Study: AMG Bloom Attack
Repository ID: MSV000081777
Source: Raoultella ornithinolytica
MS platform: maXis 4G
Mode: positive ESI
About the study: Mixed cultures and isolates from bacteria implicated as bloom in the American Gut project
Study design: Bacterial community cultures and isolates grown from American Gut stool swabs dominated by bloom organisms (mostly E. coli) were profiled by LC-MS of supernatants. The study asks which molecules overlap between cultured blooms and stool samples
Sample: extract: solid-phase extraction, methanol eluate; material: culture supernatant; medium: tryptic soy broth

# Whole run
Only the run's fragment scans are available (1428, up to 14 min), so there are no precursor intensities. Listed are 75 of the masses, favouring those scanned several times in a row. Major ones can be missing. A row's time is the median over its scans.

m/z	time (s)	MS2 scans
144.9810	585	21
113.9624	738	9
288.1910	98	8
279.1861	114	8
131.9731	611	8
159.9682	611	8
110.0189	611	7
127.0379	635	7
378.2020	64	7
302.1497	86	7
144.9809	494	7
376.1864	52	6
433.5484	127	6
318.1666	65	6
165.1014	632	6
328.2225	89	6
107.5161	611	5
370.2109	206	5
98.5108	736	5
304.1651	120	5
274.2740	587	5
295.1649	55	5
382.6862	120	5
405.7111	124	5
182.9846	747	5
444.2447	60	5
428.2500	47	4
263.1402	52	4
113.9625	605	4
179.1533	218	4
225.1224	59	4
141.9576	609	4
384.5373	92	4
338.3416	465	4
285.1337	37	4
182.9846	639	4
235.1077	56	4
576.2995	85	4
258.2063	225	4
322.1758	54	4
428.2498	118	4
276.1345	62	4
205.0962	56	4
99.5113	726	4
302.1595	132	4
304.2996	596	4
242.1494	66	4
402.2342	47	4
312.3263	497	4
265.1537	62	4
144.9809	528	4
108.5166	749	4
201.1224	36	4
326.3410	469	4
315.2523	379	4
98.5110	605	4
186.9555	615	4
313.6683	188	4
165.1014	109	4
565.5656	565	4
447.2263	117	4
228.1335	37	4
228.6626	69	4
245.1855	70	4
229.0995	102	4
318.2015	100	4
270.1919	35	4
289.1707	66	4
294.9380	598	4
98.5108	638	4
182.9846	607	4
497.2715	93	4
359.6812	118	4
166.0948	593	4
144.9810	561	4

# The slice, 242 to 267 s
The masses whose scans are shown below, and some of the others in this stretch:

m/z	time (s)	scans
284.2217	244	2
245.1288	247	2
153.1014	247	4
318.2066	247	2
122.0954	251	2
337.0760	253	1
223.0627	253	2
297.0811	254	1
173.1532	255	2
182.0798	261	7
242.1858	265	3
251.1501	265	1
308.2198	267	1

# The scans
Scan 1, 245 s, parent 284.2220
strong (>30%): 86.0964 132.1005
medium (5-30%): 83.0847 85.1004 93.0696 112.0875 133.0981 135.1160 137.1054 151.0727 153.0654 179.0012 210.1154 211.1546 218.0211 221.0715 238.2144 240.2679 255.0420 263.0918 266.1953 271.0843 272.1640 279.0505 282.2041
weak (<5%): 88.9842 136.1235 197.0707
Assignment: Likely formula C16H29NO3 ([M+H]+, ion C16H30NO3+). Likely class: Carboxylic acids and derivatives.
Peak formulas, by exact mass:
- 83.0847 C6H11+
- 85.1004 C6H13+
- 86.0964 C5H12N+
- 93.0696 C7H9+
- 132.1005 C6H14NO2+
- 135.1160 C10H15+
- 238.2144 C15H28NO+ (loss of CH2O2)

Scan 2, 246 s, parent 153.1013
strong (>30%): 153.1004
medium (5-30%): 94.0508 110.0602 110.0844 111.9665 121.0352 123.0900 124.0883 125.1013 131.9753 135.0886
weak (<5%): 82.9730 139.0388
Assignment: The ion is C8H13N2O+. This scan alone may not settle the call.

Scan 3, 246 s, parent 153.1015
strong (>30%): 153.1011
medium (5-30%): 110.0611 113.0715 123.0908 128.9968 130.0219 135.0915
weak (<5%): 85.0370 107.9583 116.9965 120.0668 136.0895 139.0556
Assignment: Likely formula C8H12N2O ([M+H]+, ion C8H13N2O+). This scan alone may not settle the call.
Peak formulas, by exact mass:
- 113.0715 C5H9N2O+ (loss of C3H4)
- 123.0908 C7H11N2+ (loss of CH2O)
- 135.0915 C8H11N2+ (loss of H2O)
- 153.1011 C8H13N2O+ precursor

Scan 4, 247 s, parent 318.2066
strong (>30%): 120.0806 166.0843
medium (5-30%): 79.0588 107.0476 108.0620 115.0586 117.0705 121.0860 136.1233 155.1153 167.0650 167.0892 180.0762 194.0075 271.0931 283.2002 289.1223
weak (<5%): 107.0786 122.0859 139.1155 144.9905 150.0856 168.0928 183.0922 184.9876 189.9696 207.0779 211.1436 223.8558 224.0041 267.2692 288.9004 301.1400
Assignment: The ion is C19H28NO3+. Likely class: Carboxylic acids and derivatives.
Peak formulas, by exact mass:
- 107.0476 C7H7O+
- 117.0705 C9H9+
- 120.0806 C8H10N+
- 166.0843 C9H12NO2+

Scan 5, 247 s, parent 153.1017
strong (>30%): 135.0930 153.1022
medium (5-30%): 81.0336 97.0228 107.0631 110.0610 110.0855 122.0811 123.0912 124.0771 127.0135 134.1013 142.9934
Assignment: The ion is C8H13N2O+. This scan alone may not settle the call.

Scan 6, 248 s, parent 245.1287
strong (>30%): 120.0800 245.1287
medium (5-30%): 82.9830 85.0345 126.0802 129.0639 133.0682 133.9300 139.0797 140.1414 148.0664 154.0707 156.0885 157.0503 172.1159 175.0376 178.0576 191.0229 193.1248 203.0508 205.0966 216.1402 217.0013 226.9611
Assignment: Likely formula C14H16N2O2 ([M+H]+, ion C14H17N2O2+).

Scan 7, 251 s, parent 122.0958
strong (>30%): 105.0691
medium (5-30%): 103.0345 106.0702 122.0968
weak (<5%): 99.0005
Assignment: The ion is C8H12N+.
Peak formulas, by exact mass:
- 105.0691 C8H9+ (loss of NH3)
- 122.0968 C8H12N+ precursor

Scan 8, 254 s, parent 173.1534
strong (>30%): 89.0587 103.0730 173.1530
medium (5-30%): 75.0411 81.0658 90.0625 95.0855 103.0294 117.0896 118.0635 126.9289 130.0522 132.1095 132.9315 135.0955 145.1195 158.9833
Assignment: Likely formula C10H20O2 ([M+H]+, ion C10H21O2+).

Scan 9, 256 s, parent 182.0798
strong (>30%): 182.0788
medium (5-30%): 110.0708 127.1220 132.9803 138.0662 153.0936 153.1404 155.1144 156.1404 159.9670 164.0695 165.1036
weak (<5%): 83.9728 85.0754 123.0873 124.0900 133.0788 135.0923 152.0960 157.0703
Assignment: Ion formula probably C9H12NO3+. This scan alone may not settle the call.

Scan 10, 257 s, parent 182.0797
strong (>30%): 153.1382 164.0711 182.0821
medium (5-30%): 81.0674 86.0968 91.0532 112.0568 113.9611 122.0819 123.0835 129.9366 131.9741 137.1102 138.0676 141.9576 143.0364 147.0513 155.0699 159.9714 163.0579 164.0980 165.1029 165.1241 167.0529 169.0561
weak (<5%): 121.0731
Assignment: Low-mass fragments fit 86.0968 C5H12N+. No confident formula. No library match.

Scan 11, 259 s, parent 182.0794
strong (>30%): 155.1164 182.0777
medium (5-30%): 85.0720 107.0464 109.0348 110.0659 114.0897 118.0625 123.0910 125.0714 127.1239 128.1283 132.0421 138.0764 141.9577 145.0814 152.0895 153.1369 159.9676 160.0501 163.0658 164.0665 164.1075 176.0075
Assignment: Mass differences fit CH2O2 + H2O to 118.0625, C2H5NO2 to 107.0464. Low-mass fragments fit 125.0714 C6H9N2O+. No confident formula. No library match.

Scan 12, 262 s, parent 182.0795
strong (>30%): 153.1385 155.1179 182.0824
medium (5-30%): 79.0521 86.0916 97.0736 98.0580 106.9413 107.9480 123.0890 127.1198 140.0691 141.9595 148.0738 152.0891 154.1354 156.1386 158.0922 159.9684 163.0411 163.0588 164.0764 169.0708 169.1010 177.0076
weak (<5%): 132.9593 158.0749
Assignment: Mass differences fit C2H2O to 140.0691. No confident formula. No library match.

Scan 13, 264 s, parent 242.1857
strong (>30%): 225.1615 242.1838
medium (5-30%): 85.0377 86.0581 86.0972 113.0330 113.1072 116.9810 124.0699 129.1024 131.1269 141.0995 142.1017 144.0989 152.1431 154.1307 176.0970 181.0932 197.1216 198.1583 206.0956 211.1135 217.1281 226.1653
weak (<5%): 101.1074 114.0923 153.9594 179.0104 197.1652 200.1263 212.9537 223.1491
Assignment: Ion formula probably C12H24N3O2+. This scan alone may not settle the call.

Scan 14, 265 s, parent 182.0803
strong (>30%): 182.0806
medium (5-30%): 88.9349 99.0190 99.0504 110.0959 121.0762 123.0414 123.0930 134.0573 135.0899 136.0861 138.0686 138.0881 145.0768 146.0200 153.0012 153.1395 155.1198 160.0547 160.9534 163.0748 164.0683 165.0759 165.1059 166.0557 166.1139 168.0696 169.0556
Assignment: Ion formula probably C9H12NO3+.

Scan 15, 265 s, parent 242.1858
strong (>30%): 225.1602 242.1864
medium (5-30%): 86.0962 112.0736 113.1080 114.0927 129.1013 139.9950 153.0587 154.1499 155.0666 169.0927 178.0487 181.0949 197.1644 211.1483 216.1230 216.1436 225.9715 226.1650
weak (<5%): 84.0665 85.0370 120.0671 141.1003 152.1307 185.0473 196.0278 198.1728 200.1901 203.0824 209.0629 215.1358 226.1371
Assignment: Ion formula probably C12H24N3O2+. This scan alone may not settle the call.

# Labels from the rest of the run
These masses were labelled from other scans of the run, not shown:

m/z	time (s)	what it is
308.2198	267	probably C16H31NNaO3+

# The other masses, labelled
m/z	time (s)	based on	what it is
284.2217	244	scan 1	probably C16H29NO3 [M+H]+
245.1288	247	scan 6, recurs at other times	probably C14H16N2O2 [M+H]+ (perhaps background, or a peak's tail)
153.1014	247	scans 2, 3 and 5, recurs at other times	probably C8H12N2O [M+H]+ (perhaps background, or a peak's tail)
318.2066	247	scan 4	C19H28NO3+
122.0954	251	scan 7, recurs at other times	C8H12N+ (perhaps background, or a peak's tail)
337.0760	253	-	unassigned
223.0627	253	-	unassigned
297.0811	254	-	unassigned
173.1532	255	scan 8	probably C10H20O2 [M+H]+
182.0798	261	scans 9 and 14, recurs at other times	tentatively C9H12NO3+ (perhaps background, or a peak's tail)
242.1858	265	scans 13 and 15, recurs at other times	tentatively C12H24N3O2+ (perhaps background, or a peak's tail)
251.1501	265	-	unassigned